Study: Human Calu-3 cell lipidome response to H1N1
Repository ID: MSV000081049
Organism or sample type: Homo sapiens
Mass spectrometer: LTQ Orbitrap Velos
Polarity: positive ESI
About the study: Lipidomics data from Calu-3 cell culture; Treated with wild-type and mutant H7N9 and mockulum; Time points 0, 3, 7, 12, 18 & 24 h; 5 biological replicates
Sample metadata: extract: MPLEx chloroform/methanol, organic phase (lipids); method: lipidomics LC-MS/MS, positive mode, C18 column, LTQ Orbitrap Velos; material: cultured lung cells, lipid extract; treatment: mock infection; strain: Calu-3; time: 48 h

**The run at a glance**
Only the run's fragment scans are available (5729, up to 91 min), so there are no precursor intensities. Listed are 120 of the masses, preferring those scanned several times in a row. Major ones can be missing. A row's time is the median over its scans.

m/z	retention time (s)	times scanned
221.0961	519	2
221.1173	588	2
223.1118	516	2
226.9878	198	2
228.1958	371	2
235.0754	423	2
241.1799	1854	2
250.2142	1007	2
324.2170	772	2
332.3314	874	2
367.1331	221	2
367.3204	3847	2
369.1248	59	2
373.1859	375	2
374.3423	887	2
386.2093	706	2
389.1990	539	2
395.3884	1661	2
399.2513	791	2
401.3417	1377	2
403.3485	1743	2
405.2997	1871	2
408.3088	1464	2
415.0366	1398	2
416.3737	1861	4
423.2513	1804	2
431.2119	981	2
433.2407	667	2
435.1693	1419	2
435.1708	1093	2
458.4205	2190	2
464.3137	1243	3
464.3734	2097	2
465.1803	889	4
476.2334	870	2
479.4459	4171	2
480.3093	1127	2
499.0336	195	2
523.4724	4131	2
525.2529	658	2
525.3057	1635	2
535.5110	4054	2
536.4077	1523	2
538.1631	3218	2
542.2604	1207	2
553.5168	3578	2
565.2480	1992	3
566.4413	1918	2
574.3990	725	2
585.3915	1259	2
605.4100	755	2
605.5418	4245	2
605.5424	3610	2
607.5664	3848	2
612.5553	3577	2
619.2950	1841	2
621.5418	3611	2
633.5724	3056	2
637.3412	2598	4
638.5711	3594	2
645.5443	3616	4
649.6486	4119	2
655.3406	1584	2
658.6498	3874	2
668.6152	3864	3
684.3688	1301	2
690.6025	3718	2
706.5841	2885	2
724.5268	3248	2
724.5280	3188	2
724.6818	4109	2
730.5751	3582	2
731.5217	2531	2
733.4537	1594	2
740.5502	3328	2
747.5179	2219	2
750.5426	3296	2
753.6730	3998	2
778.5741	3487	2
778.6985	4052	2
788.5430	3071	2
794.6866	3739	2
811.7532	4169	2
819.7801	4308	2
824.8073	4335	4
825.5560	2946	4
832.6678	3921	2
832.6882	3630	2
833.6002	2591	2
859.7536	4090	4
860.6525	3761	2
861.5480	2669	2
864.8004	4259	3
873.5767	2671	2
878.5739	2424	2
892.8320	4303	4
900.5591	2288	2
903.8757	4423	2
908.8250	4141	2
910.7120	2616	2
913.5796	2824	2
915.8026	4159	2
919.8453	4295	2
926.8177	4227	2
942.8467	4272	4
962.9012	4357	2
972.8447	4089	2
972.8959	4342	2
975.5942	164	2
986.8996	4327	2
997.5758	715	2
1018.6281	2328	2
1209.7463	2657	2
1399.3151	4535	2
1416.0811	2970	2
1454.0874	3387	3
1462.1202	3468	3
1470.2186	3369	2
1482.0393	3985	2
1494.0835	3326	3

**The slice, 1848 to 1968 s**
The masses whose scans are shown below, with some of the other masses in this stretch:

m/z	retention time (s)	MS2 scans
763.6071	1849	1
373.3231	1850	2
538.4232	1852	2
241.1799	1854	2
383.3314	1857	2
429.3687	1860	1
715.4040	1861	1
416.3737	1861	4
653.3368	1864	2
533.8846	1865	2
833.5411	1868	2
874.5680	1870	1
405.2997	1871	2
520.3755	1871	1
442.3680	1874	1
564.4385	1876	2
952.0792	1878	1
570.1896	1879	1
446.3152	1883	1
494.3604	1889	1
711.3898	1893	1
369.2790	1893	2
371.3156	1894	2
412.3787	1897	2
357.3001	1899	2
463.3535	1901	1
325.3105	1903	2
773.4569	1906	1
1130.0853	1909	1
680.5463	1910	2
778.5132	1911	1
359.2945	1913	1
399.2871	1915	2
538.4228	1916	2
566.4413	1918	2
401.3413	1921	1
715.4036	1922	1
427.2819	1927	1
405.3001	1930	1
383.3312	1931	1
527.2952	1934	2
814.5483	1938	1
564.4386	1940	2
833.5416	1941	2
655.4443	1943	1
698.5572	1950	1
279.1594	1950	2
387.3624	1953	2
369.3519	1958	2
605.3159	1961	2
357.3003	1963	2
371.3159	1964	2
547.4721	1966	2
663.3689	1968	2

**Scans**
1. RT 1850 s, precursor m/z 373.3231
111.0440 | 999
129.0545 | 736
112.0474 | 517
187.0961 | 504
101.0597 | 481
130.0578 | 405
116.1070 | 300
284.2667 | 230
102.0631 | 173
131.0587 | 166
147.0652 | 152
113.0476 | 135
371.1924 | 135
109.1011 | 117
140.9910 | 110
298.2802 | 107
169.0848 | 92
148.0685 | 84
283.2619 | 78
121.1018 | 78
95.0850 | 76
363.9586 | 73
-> Fragments with one fitting formula: 129.0545 C6H9O3+, 116.1070 C6H14NO+, 111.0440 C6H7O2+, 109.1011 C8H13+, 101.0597 C5H9O2+. No formula scored well. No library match.

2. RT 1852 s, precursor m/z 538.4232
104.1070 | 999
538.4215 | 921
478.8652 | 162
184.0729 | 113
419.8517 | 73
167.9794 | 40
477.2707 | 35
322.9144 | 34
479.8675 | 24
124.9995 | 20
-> Formula candidates: C28H61NO6P+ 0.60. The first would be C28H60NO6P as [M+H]+. If C28H61NO6P+: assigned product ions: 184.0729 C5H15NO4P+, 104.1070 C5H14NO+. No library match.

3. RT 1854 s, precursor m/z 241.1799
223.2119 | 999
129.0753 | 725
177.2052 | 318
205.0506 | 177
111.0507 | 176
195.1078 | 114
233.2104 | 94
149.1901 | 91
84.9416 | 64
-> Tentative composition C14H25O3+. A better scan would help confirm this. Much of the strong signal is not assigned to this ion.

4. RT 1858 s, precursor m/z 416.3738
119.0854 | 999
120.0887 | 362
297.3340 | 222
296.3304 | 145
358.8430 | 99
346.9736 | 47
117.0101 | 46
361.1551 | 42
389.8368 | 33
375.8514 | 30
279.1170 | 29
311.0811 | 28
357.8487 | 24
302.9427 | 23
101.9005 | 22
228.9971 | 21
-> Fragment formulas: 296.3304 C20H42N+, 119.0854 C9H11+. Tentative composition C24H50NO4+.
Chance of each structure for C24H46O4 [M+NH4]+:
Dilauroyl peroxide, CCCCCCCCCCCC(=O)OOC(=O)CCCCCCCCCCC: 0.13
something else: 0.87

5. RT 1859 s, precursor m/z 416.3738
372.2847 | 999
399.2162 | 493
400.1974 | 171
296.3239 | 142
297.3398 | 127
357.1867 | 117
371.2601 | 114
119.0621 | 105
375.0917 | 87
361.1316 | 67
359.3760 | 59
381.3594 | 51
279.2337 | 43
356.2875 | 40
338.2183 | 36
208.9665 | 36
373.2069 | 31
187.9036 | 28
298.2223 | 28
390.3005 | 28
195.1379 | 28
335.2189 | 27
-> Tentative composition C24H50NO4+. A better scan would help confirm this. Much of the strong signal is not assigned to this ion.

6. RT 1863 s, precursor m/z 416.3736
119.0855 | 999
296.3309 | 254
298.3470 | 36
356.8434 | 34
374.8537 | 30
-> Tentative composition C24H50NO4+. A better scan would help confirm this.

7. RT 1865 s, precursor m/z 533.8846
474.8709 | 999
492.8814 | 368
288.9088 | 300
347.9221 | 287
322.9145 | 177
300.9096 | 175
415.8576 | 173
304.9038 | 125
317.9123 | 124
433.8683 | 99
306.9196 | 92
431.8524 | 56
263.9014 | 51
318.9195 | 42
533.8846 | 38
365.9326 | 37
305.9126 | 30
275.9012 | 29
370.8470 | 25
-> Likely inorganic or metal-containing ion.

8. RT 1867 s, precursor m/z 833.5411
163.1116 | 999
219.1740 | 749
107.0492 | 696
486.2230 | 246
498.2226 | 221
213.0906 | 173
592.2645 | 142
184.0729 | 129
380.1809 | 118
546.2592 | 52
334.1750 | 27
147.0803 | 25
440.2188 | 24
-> Fragments with one fitting formula: 163.1116 C11H15O+, 107.0492 C7H7O+. No formula scored well. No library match.

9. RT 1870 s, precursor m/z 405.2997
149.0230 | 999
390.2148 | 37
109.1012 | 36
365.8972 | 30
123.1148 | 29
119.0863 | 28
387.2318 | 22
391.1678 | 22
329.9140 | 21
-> The ion is C25H41O4+. A better scan would help confirm this.

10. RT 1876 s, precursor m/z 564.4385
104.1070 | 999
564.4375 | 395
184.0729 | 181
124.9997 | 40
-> Peaks explained: 184.0729 C5H15NO4P+, 104.1070 C5H14NO+. Likely the lipid LPC O-22:1 (C30H62NO6P, [M+H]+).

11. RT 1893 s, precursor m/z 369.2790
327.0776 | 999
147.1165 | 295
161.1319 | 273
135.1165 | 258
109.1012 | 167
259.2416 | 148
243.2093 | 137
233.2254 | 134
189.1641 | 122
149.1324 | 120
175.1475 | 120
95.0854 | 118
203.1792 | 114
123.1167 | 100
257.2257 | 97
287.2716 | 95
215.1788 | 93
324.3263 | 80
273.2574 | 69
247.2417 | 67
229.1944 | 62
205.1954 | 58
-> Fragments with one fitting formula: 161.1319 C12H17+, 149.1324 C11H17+, 147.1165 C11H15+, 135.1165 C10H15+, 109.1012 C8H13+. No formula scored well. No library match.

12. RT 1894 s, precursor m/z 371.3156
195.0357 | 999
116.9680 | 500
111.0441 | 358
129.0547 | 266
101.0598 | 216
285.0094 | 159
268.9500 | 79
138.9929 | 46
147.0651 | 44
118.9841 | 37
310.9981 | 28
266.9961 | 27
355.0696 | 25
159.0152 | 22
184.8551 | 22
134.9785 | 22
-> Peaks explained: 129.0547 C6H9O3+, 111.0441 C6H7O2+, 101.0598 C5H9O2+. The ion is C22H43O4+. Much of the strong signal is not assigned to this ion.

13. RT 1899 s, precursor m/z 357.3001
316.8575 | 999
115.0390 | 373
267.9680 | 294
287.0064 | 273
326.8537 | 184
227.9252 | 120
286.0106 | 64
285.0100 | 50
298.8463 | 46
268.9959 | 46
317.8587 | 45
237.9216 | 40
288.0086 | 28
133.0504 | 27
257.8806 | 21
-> Tentative composition C21H41O4+. Much of the strong signal is not assigned to this ion.

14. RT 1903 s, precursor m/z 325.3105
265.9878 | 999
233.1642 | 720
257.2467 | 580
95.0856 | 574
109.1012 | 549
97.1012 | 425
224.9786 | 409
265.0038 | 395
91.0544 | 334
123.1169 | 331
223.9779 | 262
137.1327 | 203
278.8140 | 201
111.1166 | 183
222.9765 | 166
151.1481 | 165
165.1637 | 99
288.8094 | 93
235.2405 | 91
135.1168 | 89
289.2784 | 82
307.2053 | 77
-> Fragments with one fitting formula: 123.1169 C9H15+, 109.1012 C8H13+, 97.1012 C7H13+, 95.0856 C7H11+, 91.0544 C7H7+. No formula scored well. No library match.

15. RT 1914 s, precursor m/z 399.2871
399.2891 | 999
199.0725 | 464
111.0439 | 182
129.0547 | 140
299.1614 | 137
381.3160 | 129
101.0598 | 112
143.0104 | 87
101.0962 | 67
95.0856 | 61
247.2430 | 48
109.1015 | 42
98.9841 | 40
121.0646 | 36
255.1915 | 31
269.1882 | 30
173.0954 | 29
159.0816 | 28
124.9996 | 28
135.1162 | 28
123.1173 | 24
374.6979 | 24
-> Fragments with one fitting formula: 129.0547 C6H9O3+, 111.0439 C6H7O2+, 101.0962 C6H13O+, 101.0598 C5H9O2+, 95.0856 C7H11+. Formula candidates: C24H40NaO3+ 0.36. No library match.

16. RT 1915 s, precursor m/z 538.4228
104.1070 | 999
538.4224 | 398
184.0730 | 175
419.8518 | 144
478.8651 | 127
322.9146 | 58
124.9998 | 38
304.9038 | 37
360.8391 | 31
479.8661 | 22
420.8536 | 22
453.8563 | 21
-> Fragments with one fitting formula: 104.1070 C5H14NO+. Formula candidates: C28H61NO6P+ 0.43. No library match.

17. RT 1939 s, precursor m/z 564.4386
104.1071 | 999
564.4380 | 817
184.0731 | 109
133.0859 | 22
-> Fragments: 184.0731 C5H15NO4P+, 104.1071 C5H14NO+. C30H63NO6P+; most likely C30H62NO6P as [M+H]+. No structure assigned. Likely class: Glycerophospholipids.

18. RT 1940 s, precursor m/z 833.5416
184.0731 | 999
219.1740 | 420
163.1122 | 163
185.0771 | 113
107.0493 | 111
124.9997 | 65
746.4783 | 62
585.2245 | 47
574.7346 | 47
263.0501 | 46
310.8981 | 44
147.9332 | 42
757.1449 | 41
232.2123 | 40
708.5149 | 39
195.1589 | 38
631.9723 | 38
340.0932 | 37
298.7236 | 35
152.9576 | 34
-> Fragments with one fitting formula: 163.1122 C11H15O+, 107.0493 C7H7O+. No formula scored well. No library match.

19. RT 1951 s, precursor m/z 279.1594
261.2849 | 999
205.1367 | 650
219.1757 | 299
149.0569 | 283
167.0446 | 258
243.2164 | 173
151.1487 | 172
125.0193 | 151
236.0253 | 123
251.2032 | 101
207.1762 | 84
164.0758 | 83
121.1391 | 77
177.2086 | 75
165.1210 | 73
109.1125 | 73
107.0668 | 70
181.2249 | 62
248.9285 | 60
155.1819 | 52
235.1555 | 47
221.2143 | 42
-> The ion is C16H23O4+. A better scan would help confirm this.

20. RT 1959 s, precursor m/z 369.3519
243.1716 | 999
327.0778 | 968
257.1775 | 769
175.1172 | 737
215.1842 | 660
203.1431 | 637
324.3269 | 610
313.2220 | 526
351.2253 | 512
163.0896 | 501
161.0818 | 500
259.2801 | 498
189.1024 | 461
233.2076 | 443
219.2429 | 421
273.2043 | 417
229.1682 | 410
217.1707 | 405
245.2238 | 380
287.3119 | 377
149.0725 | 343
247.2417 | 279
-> The ion is C27H45+. A better scan would help confirm this. Much of the strong signal is not assigned to this ion.

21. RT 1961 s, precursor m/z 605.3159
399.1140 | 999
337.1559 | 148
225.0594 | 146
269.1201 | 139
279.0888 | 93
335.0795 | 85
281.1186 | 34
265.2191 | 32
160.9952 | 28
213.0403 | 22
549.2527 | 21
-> Tentative composition C33H51O6P2+. A better scan would help confirm this.

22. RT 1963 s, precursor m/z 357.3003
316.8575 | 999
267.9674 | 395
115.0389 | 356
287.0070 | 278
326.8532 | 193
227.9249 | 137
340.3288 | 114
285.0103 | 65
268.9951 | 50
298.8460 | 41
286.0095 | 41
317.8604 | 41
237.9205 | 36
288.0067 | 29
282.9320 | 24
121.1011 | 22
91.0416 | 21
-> Tentative composition C21H41O4+. Much of the strong signal is not assigned to this ion.

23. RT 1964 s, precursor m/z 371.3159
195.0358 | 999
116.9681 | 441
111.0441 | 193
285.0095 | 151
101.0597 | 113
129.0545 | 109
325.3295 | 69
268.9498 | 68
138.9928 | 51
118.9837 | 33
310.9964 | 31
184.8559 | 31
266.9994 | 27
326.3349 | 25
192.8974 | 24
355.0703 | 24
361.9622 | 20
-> Assigned product ions: 129.0545 C6H9O3+, 111.0441 C6H7O2+, 101.0597 C5H9O2+. The ion is C22H43O4+. Much of the strong signal is not assigned to this ion.

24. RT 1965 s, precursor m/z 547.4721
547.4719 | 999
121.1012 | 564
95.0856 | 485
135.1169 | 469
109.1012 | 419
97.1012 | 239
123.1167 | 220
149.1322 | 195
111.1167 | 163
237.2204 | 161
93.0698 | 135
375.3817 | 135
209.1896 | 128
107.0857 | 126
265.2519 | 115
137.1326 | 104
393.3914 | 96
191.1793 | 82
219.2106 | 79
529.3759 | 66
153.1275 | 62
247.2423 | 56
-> Fragment formulas: 135.1169 C10H15+, 121.1012 C9H13+, 109.1012 C8H13+, 95.0856 C7H11+. C35H63O4+; most likely C35H64O5 as [M+H-H2O]+. No structure assigned. Likely class: Glycerolipids.

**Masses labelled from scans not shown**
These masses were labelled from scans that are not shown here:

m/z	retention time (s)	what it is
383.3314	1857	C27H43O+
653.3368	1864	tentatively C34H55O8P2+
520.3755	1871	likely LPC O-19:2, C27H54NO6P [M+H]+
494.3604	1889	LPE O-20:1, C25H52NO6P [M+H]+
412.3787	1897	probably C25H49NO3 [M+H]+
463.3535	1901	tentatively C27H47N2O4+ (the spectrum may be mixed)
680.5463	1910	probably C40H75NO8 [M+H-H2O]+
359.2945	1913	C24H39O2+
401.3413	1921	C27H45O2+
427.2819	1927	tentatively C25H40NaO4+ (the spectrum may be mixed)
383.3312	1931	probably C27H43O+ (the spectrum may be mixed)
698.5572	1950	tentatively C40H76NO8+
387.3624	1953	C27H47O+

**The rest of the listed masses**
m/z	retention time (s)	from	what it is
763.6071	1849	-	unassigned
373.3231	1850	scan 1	unassigned
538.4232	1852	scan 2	unassigned
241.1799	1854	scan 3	tentatively C14H25O3+ (the spectrum may be mixed)
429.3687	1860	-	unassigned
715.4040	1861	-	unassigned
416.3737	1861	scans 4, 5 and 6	tentatively C24H50NO4+
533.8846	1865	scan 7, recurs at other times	probably an inorganic or metal-containing ion (perhaps background, or a peak's tail)
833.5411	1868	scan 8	unassigned
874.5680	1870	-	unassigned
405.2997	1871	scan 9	probably C25H41O4+
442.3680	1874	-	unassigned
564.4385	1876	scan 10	likely LPC O-22:1, C30H62NO6P [M+H]+
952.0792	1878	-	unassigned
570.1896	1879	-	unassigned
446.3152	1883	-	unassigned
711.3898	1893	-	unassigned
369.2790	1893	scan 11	unassigned
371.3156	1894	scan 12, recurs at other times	probably C22H43O4+ (the spectrum may be mixed) (perhaps background, or a peak's tail)
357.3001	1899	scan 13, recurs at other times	tentatively C21H41O4+ (the spectrum may be mixed) (perhaps background, or a peak's tail)
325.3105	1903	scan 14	unassigned
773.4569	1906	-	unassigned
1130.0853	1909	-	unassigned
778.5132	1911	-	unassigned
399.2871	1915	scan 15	unassigned
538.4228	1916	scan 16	unassigned
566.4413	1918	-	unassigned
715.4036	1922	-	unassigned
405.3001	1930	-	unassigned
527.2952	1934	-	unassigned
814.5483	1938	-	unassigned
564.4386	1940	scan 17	probably C30H62NO6P [M+H]+
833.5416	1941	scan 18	unassigned
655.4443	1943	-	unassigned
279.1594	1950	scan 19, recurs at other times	probably C16H23O4+ (perhaps background, or a peak's tail)
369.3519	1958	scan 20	probably C27H45+ (the spectrum may be mixed)
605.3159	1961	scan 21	tentatively C33H51O6P2+
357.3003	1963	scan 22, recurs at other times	tentatively C21H41O4+ (the spectrum may be mixed) (perhaps background, or a peak's tail)
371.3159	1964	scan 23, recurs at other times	probably C22H43O4+ (the spectrum may be mixed) (perhaps background, or a peak's tail)
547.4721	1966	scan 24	probably C35H64O5 [M+H-H2O]+
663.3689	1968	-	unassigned